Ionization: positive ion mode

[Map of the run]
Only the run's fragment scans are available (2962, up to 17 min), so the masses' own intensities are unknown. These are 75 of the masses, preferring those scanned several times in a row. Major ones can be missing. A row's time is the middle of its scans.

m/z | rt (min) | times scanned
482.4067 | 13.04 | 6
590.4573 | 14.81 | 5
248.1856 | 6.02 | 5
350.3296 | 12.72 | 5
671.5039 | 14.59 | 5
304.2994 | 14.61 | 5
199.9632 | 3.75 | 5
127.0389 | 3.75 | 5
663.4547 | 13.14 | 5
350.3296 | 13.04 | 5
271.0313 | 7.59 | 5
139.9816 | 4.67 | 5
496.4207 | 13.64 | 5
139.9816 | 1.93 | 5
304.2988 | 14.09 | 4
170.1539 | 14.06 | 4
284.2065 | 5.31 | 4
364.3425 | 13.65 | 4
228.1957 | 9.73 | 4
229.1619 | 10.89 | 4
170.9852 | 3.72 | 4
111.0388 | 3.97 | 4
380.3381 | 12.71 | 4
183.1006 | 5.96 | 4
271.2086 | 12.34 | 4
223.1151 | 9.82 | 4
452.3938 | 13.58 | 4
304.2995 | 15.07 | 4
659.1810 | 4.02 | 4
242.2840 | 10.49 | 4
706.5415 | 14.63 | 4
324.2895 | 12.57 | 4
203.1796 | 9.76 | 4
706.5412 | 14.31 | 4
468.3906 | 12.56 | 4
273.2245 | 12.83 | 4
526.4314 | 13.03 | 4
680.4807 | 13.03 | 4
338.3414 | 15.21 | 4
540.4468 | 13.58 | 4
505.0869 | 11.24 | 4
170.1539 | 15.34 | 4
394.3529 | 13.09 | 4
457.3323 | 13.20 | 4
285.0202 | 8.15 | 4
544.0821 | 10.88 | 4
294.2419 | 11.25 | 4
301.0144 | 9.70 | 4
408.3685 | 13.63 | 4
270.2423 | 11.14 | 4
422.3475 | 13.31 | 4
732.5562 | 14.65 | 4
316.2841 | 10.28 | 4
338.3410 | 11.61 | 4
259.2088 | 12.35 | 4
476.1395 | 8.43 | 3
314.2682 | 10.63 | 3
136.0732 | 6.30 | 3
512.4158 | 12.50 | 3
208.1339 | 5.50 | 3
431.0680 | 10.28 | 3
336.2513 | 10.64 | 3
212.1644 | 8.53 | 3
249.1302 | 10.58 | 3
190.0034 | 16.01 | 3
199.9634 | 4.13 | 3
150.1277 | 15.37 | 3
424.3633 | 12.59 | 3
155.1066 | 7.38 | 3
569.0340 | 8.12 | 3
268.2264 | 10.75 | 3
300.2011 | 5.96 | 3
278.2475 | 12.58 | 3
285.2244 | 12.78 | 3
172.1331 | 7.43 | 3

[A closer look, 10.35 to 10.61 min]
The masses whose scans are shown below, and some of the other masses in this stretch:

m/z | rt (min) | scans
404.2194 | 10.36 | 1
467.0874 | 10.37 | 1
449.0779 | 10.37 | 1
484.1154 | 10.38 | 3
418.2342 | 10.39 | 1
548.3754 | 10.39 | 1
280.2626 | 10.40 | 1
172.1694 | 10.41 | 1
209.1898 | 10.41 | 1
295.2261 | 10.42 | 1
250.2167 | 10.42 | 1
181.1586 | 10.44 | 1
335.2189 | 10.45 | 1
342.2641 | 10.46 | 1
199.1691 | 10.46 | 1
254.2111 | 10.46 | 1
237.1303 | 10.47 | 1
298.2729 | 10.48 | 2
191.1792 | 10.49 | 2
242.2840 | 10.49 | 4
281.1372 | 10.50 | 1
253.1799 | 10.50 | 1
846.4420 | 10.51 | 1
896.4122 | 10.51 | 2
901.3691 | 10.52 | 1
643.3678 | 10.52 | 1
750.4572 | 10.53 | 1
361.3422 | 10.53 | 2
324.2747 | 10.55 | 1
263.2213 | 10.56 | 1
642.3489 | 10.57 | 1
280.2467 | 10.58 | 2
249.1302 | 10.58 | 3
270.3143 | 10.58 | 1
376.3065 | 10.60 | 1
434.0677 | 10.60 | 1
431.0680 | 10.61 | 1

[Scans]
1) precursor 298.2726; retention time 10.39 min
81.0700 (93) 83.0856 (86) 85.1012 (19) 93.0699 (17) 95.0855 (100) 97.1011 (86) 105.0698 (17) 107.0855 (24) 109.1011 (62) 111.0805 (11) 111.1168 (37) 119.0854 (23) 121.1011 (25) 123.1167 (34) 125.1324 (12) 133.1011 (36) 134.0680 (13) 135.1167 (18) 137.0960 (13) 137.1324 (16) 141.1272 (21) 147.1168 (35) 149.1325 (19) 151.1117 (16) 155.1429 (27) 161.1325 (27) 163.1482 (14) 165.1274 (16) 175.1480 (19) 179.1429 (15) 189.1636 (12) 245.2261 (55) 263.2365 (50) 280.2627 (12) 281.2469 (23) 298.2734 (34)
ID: Ion formula C18H36NO2+; adduct and structure open. Estimated probability 1.00. Likely class: Fatty Acyls.
Fragment ions:
81.0700: C6H9+
83.0856: C6H11+
85.1012: C6H13+
93.0699: C7H9+
95.0855: C7H11+
97.1011: C7H13+
105.0698: C8H9+
107.0855: C8H11+
109.1011: C8H13+
111.0805: C7H11O+
111.1168: C8H15+
119.0854: C9H11+
121.1011: C9H13+
123.1167: C9H15+
125.1324: C9H17+
133.1011: C10H13+
135.1167: C10H15+
137.0960: C9H13O+
137.1324: C10H17+
141.1272: C9H17O+
147.1168: C11H15+
149.1325: C11H17+
151.1117: C10H15O+
155.1429: C10H19O+
161.1325: C12H17+
163.1482: C12H19+
245.2261: C18H29+ (loss of 2 H2O + NH3)
263.2365: C18H31O+ (loss of H2O + NH3)
280.2627: C18H34NO+ (loss of H2O)
281.2469: C18H33O2+ (loss of NH3)
298.2734: C18H36NO2+ (precursor)
Ranked candidates for C18H35NO2 [M+H]+:
CCCCCCCCCC(=O)CCCCCCCC(N)=O (in silico), p=0.17
8-(3-octyloxiran-2-yl)octanamide, CCCCCCCCC1OC1CCCCCCCC(N)=O, p=0.04
something else, p=0.79

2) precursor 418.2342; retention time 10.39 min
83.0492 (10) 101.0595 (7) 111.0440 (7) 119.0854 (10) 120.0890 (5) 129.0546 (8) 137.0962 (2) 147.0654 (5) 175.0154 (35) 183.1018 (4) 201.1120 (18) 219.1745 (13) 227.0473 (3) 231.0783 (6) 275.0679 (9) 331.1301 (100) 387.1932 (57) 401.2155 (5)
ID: Neutral losses: CH5N to 387.1932. Ranked ion formulas (unconfirmed): C20H37NO6P+ 0.84. If right, neutral C20H36NO6P, [M+H]+. Under C20H37NO6P+: fragments: 387.1932 C19H32O6P+, 331.1301 C15H24O6P+, 275.0679 C11H16O6P+, 231.0783 C10H16O4P+, 219.1745 C15H23O+, 175.0154 C6H8O4P+, 129.0546 C6H9O3+, 119.0854 C9H11+, 111.0440 C6H7O2+, 101.0595 C5H9O2+, 83.0492 C5H7O+.

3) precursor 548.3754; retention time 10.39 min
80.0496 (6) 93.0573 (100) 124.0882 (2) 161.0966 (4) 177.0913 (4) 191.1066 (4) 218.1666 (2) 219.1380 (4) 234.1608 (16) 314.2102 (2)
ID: By mass alone: 80.0496 C5H6N+. Ranked ion formulas (unconfirmed): C35H50NO4+ 0.13.

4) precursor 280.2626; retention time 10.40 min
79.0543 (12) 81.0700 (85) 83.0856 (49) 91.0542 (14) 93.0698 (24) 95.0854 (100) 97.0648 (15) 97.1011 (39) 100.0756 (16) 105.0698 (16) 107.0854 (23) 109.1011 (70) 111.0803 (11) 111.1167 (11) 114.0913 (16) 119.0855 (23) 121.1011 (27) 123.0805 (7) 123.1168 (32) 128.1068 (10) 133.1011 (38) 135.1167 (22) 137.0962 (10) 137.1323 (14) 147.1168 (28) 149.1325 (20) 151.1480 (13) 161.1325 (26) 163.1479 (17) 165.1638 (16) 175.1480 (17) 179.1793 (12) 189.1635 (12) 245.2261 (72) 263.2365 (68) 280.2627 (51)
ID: Ion formula C18H34NO+; adduct and structure open. Estimated probability 0.99. Likely class: Fatty Acyls.
Fragment ions:
79.0543: C6H7+
81.0700: C6H9+
83.0856: C6H11+
91.0542: C7H7+
93.0698: C7H9+
95.0854: C7H11+
97.0648: C6H9O+
97.1011: C7H13+
100.0756: C5H10NO+
105.0698: C8H9+
107.0854: C8H11+
109.1011: C8H13+
111.0803: C7H11O+
111.1167: C8H15+
114.0913: C6H12NO+
119.0855: C9H11+
121.1011: C9H13+
123.0805: C8H11O+
123.1168: C9H15+
128.1068: C7H14NO+
133.1011: C10H13+
135.1167: C10H15+
137.0962: C9H13O+
137.1323: C10H17+
147.1168: C11H15+
149.1325: C11H17+
151.1480: C11H19+
163.1479: C12H19+
165.1638: C12H21+
179.1793: C13H23+
245.2261: C18H29+ (loss of H2O + NH3)
263.2365: C18H31O+ (loss of NH3)
280.2627: C18H34NO+ (precursor)

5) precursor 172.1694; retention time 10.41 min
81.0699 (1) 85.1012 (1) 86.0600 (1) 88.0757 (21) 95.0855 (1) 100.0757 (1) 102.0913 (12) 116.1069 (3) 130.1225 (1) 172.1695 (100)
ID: C10H22NO+; most likely C10H21NO as [M+H]+. No structure assigned. Estimated probability 1.00.
Fragment ions:
85.1012: C6H13+ (loss of C4H9NO)
88.0757: C4H10NO+ (loss of C6H12)
100.0757: C5H10NO+ (loss of C5H12)
102.0913: C5H12NO+ (loss of C5H10)
116.1069: C6H14NO+ (loss of C4H8)
172.1695: C10H22NO+ (precursor)
Ranked candidates for C10H21NO [M+H]+:
Decanamide, CCCCCCCCCC(N)=O, p=0.20
something else, p=0.80

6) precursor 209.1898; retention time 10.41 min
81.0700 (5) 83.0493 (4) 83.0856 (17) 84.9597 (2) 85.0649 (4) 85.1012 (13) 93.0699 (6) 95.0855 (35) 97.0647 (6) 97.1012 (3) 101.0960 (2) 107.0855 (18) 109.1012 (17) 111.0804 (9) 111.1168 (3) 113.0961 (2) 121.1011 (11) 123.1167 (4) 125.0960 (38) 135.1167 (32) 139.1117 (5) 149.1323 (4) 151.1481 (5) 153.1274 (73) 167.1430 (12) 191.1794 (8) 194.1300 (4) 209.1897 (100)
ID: Ion formula C14H25O+; adduct and structure open. Estimated probability 1.00.
Fragment ions:
81.0700: C6H9+
83.0493: C5H7O+
83.0856: C6H11+
85.0649: C5H9O+
85.1012: C6H13+
93.0699: C7H9+
95.0855: C7H11+
97.0647: C6H9O+
97.1012: C7H13+
107.0855: C8H11+
109.1012: C8H13+
111.0804: C7H11O+ (loss of C7H14)
121.1011: C9H13+ (loss of C5H12O)
123.1167: C9H15+ (loss of C5H10O)
125.0960: C8H13O+ (loss of C6H12)
135.1167: C10H15+ (loss of C4H10O)
139.1117: C9H15O+ (loss of C5H10)
149.1323: C11H17+ (loss of C3H8O)
151.1481: C11H19+ (loss of C3H6O)
153.1274: C10H17O+ (loss of C4H8)
167.1430: C11H19O+ (loss of C3H6)
191.1794: C14H23+ (loss of H2O)
209.1897: C14H25O+ (precursor)

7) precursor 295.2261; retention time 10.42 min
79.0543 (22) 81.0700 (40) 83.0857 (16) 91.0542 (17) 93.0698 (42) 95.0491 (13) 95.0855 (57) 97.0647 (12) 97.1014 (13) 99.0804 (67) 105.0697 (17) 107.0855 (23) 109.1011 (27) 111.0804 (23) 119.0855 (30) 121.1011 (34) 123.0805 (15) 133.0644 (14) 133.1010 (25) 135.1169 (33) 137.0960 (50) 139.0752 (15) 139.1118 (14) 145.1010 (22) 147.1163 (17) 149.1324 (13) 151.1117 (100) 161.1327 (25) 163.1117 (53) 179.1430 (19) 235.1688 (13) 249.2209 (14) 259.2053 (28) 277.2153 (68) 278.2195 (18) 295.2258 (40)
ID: C18H31O3+; most likely C18H30O3 as [M+H]+. No structure assigned. Estimated probability 0.93. Likely class: Fatty Acyls.
Fragment ions:
79.0543: C6H7+
81.0700: C6H9+
83.0857: C6H11+
91.0542: C7H7+
93.0698: C7H9+
95.0491: C6H7O+
95.0855: C7H11+
97.0647: C6H9O+
97.1014: C7H13+
99.0804: C6H11O+
105.0697: C8H9+
107.0855: C8H11+
109.1011: C8H13+
111.0804: C7H11O+
119.0855: C9H11+
121.1011: C9H13+
123.0805: C8H11O+
133.0644: C9H9O+
133.1010: C10H13+
135.1169: C10H15+
137.0960: C9H13O+
139.0752: C8H11O2+
139.1118: C9H15O+
145.1010: C11H13+
147.1163: C11H15+
149.1324: C11H17+
151.1117: C10H15O+
161.1327: C12H17+
163.1117: C11H15O+
179.1430: C12H19O+
235.1688: C15H23O2+ (loss of C3H8O)
249.2209: C17H29O+ (loss of CH2O2)
259.2053: C18H27O+ (loss of 2 H2O)
277.2153: C18H29O2+ (loss of H2O)
295.2258: C18H31O3+ (precursor)

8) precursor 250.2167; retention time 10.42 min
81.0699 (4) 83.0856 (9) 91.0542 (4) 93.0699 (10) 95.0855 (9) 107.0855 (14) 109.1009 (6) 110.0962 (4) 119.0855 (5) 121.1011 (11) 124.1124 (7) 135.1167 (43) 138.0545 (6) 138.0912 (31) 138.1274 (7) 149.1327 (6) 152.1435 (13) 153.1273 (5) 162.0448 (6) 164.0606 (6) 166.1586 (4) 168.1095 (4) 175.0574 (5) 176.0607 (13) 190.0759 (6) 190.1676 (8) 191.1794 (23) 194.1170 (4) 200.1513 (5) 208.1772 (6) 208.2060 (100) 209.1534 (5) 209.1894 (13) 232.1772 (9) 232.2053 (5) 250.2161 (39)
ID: Ion formula C16H28NO+; adduct and structure open. Estimated probability 0.99.
Fragment ions:
81.0699: C6H9+
83.0856: C6H11+
91.0542: C7H7+
93.0699: C7H9+
95.0855: C7H11+
107.0855: C8H11+
109.1009: C8H13+
110.0962: C7H12N+
119.0855: C9H11+
121.1011: C9H13+
124.1124: C8H14N+
135.1167: C10H15+
138.0912: C8H12NO+
138.1274: C9H16N+
149.1327: C11H17+
152.1435: C10H18N+ (loss of C6H10O)
153.1273: C10H17O+ (loss of C6H11N)
191.1794: C14H23+ (loss of C2H5NO)
208.2060: C14H26N+ (loss of C2H2O)
209.1894: C14H25O+ (loss of C2H3N)
232.2053: C16H26N+ (loss of H2O)
250.2161: C16H28NO+ (precursor)

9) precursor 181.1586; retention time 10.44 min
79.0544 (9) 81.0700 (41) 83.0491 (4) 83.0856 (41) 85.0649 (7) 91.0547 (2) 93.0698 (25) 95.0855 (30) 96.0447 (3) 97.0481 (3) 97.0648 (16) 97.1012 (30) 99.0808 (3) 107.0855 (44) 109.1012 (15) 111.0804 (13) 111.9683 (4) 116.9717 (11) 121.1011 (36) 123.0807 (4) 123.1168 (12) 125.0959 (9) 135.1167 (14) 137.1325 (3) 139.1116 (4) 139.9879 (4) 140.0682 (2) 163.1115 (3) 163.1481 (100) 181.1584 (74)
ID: Ion formula C12H21O+; adduct and structure open. Estimated probability 1.00.
Fragment ions:
79.0544: C6H7+
81.0700: C6H9+
83.0856: C6H11+ (loss of C6H10O)
85.0649: C5H9O+ (loss of C7H12)
93.0698: C7H9+ (loss of C5H12O)
95.0855: C7H11+ (loss of C5H10O)
97.0648: C6H9O+ (loss of C6H12)
97.1012: C7H13+ (loss of C5H8O)
107.0855: C8H11+ (loss of C4H10O)
109.1012: C8H13+ (loss of C4H8O)
111.0804: C7H11O+ (loss of C5H10)
121.1011: C9H13+ (loss of C3H8O)
123.1168: C9H15+ (loss of C3H6O)
125.0959: C8H13O+ (loss of C4H8)
135.1167: C10H15+ (loss of C2H6O)
163.1481: C12H19+ (loss of H2O)
181.1584: C12H21O+ (precursor)

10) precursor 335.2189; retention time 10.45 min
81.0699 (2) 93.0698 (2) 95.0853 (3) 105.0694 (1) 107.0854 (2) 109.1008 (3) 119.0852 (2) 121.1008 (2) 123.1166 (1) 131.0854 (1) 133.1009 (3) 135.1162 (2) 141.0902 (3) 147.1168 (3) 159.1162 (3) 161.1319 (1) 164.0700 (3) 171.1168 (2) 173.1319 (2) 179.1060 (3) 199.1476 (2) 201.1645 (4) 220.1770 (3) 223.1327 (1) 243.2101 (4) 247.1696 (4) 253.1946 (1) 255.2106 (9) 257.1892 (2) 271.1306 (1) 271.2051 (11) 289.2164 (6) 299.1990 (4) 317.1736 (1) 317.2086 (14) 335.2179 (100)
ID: Ion formula C18H32NaO4+; adduct and structure open. Estimated probability 0.90.
Fragment ions:
81.0699: C6H9+
93.0698: C7H9+
95.0853: C7H11+
105.0694: C8H9+
107.0854: C8H11+
109.1008: C8H13+
119.0852: C9H11+
121.1008: C9H13+
123.1166: C9H15+
131.0854: C10H11+
133.1009: C10H13+
135.1162: C10H15+
141.0902: C8H13O2+
147.1168: C11H15+
159.1162: C12H15+
161.1319: C12H17+
171.1168: C13H15+
173.1319: C13H17+
179.1060: C11H15O2+
199.1476: C15H19+
201.1645: C15H21+
223.1327: C13H19O3+
243.2101: C18H27+
247.1696: C16H23O2+
317.2086: C18H30NaO3+ (loss of H2O)
335.2179: C18H32NaO4+ (precursor)

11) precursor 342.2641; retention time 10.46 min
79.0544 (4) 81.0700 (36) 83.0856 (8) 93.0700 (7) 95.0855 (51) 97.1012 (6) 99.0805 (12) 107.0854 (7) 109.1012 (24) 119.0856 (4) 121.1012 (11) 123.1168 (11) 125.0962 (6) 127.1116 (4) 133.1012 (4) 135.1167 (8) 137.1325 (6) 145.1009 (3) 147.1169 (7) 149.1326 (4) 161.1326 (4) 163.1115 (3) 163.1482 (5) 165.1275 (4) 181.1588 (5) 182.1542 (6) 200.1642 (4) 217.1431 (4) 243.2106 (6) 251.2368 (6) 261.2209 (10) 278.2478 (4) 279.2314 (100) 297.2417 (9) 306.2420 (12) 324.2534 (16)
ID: Ion formula C19H36NO4+; adduct and structure open. Estimated probability 0.99.
Fragment ions:
81.0700: C6H9+
83.0856: C6H11+
93.0700: C7H9+
95.0855: C7H11+
97.1012: C7H13+
99.0805: C6H11O+
107.0854: C8H11+
109.1012: C8H13+
121.1012: C9H13+
123.1168: C9H15+
125.0962: C8H13O+
127.1116: C8H15O+
135.1167: C10H15+
137.1325: C10H17+
147.1169: C11H15+
149.1326: C11H17+
161.1326: C12H17+
163.1482: C12H19+
165.1275: C11H17O+
181.1588: C12H21O+
182.1542: C11H20NO+
200.1642: C11H22NO2+
217.1431: C11H21O4+
243.2106: C18H27+
251.2368: C17H31O+ (loss of C2H5NO3)
261.2209: C18H29O+
279.2314: C18H31O2+ (loss of CH5NO2)
297.2417: C18H33O3+ (loss of CH3NO)
306.2420: C19H32NO2+ (loss of 2 H2O)
324.2534: C19H34NO3+ (loss of H2O)

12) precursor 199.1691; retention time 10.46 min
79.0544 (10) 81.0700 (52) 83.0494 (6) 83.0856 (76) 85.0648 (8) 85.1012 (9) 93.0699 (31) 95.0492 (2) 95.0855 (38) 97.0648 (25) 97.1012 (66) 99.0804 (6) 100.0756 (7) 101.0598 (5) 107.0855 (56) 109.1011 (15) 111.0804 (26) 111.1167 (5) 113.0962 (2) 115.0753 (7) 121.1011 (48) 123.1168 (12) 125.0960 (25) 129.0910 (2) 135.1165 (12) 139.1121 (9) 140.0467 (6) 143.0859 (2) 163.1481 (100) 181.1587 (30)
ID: [M+H]+ of C12H22O2; best candidate, uncertain: 5-Dodecanolide, CCCCCCCC1CCCC(=O)O1. Estimated probability 0.69. Likely class: Lactones.
Fragment ions:
79.0544: C6H7+
81.0700: C6H9+
83.0494: C5H7O+
83.0856: C6H11+
85.0648: C5H9O+
85.1012: C6H13+
93.0699: C7H9+
95.0855: C7H11+
97.0648: C6H9O+
97.1012: C7H13+
99.0804: C6H11O+
101.0598: C5H9O2+ (loss of C7H14)
107.0855: C8H11+
109.1011: C8H13+ (loss of C4H10O2)
111.0804: C7H11O+ (loss of C5H12O)
111.1167: C8H15+ (loss of C4H8O2)
115.0753: C6H11O2+ (loss of C6H12)
121.1011: C9H13+
123.1168: C9H15+ (loss of C3H8O2)
125.0960: C8H13O+ (loss of C4H10O)
135.1165: C10H15+
139.1121: C9H15O+ (loss of C3H8O)
163.1481: C12H19+ (loss of 2 H2O)
181.1587: C12H21O+ (loss of H2O)
Ranked candidates for C12H22O2 [M+H]+:
5-Dodecanolide, CCCCCCCC1CCCC(=O)O1, p=0.69
gamma-Dodecalactone, CCCCCCCCC1CCC(=O)O1, p=0.05
7-Hexyloxepan-2-one, CCCCCCC1CCCCC(=O)O1, p=0.05
something else, p=0.21

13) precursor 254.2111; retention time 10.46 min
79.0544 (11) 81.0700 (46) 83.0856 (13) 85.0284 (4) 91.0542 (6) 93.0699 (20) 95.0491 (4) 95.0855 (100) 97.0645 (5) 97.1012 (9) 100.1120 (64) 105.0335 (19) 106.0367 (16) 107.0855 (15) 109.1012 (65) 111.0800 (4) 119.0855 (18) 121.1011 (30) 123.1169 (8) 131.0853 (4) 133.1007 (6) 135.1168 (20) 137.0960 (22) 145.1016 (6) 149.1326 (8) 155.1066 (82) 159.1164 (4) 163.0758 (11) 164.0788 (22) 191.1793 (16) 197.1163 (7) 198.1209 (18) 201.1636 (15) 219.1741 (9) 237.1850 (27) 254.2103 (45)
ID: Ion formula C15H28NO2+; adduct and structure open. Estimated probability 1.00.
Fragment ions:
79.0544: C6H7+
81.0700: C6H9+
83.0856: C6H11+
85.0284: C4H5O2+
91.0542: C7H7+
93.0699: C7H9+
95.0855: C7H11+
97.0645: C6H9O+
97.1012: C7H13+
105.0335: C7H5O+
107.0855: C8H11+
109.1012: C8H13+
119.0855: C9H11+
121.1011: C9H13+
123.1169: C9H15+
131.0853: C10H11+
133.1007: C10H13+
135.1168: C10H15+
137.0960: C9H13O+
149.1326: C11H17+
155.1066: C9H15O2+ (loss of C6H13N)
191.1793: C14H23+ (loss of CH5NO2)
201.1636: C15H21+ (loss of 2 H2O + NH3)
219.1741: C15H23O+ (loss of H2O + NH3)
237.1850: C15H25O2+ (loss of NH3)
254.2103: C15H28NO2+ (precursor)

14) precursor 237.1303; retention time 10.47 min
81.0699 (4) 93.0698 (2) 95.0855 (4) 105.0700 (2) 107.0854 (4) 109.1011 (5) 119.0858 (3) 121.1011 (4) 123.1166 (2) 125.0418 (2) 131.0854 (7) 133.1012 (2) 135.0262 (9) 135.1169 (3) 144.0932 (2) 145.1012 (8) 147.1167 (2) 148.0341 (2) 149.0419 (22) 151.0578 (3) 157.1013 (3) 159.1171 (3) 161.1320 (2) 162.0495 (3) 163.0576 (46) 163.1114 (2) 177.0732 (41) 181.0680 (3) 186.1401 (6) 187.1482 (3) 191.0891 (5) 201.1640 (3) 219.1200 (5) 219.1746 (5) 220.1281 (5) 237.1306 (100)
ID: Ion formula C14H21OS+; adduct and structure open. Estimated probability 0.99.
Fragment ions:
81.0699: C6H9+
93.0698: C7H9+
95.0855: C7H11+
105.0700: C8H9+
107.0854: C8H11+
109.1011: C8H13+
119.0858: C9H11+
121.1011: C9H13+
123.1166: C9H15+
131.0854: C10H11+
133.1012: C10H13+
135.0262: C8H7S+
135.1169: C10H15+
145.1012: C11H13+ (loss of C3H8OS)
147.1167: C11H15+ (loss of C3H6OS)
149.0419: C9H9S+ (loss of C5H12O)
151.0578: C9H11S+ (loss of C5H10O)
157.1013: C12H13+
159.1171: C12H15+ (loss of C2H6OS)
161.1320: C12H17+ (loss of C2H4OS)
163.0576: C10H11S+ (loss of C4H10O)
177.0732: C11H13S+ (loss of C3H8O)
181.0680: C10H13OS+ (loss of C4H8)
186.1401: C14H18+•
187.1482: C14H19+ (loss of H2OS)
191.0891: C12H15S+ (loss of C2H6O)
219.1200: C14H19S+ (loss of H2O)
220.1281: C14H20S+•
237.1306: C14H21OS+ (precursor)

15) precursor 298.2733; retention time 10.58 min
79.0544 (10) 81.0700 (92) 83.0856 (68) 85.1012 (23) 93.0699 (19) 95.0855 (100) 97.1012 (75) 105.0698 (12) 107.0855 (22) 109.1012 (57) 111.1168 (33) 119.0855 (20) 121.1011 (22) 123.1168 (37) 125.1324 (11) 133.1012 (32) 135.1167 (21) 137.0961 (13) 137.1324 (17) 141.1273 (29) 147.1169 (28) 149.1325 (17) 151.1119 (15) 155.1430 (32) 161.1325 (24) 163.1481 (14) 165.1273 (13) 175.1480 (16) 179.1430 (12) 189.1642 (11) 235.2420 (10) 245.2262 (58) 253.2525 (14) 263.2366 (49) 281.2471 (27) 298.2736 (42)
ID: Ion formula C18H36NO2+; adduct and structure open. Estimated probability 1.00. Likely class: Fatty Acyls.
Fragment ions:
79.0544: C6H7+
81.0700: C6H9+
83.0856: C6H11+
85.1012: C6H13+
93.0699: C7H9+
95.0855: C7H11+
97.1012: C7H13+
105.0698: C8H9+
107.0855: C8H11+
109.1012: C8H13+
111.1168: C8H15+
119.0855: C9H11+
121.1011: C9H13+
123.1168: C9H15+
125.1324: C9H17+
133.1012: C10H13+
135.1167: C10H15+
137.0961: C9H13O+
137.1324: C10H17+
141.1273: C9H17O+
147.1169: C11H15+
149.1325: C11H17+
151.1119: C10H15O+
155.1430: C10H19O+
161.1325: C12H17+
163.1481: C12H19+
235.2420: C17H31+ (loss of CH5NO2)
245.2262: C18H29+ (loss of 2 H2O + NH3)
253.2525: C17H33O+ (loss of CH3NO)
263.2366: C18H31O+ (loss of H2O + NH3)
281.2471: C18H33O2+ (loss of NH3)
298.2736: C18H36NO2+ (precursor)

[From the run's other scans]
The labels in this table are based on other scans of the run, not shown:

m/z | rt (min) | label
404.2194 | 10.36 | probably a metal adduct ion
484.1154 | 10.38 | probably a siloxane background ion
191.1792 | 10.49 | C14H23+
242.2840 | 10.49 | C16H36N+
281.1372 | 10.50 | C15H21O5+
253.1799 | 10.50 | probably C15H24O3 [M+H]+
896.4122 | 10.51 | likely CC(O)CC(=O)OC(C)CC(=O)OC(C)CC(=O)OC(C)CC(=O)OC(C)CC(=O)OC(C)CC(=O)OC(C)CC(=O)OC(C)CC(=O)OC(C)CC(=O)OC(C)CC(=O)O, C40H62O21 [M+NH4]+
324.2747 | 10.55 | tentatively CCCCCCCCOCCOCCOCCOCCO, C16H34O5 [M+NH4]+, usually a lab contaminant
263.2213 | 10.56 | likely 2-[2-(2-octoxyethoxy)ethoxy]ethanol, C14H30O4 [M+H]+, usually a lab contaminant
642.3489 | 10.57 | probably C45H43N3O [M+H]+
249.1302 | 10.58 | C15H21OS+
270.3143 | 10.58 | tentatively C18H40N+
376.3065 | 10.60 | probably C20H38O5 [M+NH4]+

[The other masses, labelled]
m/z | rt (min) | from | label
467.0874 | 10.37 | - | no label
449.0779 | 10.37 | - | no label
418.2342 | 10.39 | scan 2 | no label
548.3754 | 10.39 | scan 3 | no label
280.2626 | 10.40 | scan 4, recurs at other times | C18H34NO+ (perhaps background, or a peak's tail)
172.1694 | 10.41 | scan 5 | probably C10H21NO [M+H]+
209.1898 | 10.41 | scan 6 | C14H25O+
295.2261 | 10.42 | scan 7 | probably C18H30O3 [M+H]+
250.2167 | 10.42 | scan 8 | C16H28NO+
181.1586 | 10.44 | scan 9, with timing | probably [M+H-H2O]+ of the molecule that gives 199.1691 (tentatively 5-Dodecanolide)
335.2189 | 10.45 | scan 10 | C18H32NaO4+
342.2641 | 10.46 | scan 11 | C19H36NO4+
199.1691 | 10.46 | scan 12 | tentatively 5-Dodecanolide, C12H22O2 [M+H]+
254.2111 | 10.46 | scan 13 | C15H28NO2+
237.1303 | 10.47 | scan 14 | C14H21OS+
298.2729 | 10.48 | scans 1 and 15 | C18H36NO2+
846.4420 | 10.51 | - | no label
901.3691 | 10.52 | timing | probably [M+Na]+ of the molecule that gives 896.4122 (C40H62O21)
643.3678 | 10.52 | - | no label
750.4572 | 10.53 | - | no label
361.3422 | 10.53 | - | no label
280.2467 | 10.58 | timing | probably [M+NH4]+ of the molecule that gives 263.2213 (likely 2-[2-(2-octoxyethoxy)ethoxy]ethanol), usually a lab contaminant
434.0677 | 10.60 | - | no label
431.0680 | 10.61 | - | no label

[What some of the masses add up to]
- At 10.46 min, 2 masses probably come from one molecule, tentatively 5-Dodecanolide (C12H22O2): 199.1691 [M+H]+ and 181.1586 [M+H-H2O]+.
- At 10.51 min, 2 masses probably come from one molecule, likely CC(O)CC(=O)OC(C)CC(=O)OC(C)CC(=O)OC(C)CC(=O)OC(C)CC(=O)OC(C)CC(=O)OC(C)CC(=O)OC(C)CC(=O)OC(C)CC(=O)OC(C)CC(=O)O (C40H62O21): 896.4122 [M+NH4]+ and 901.3691 [M+Na]+.
- At 10.56 min, 2 masses probably come from one molecule, likely 2-[2-(2-octoxyethoxy)ethoxy]ethanol (C14H30O4), usually a lab contaminant: 263.2213 [M+H]+ and 280.2467 [M+NH4]+.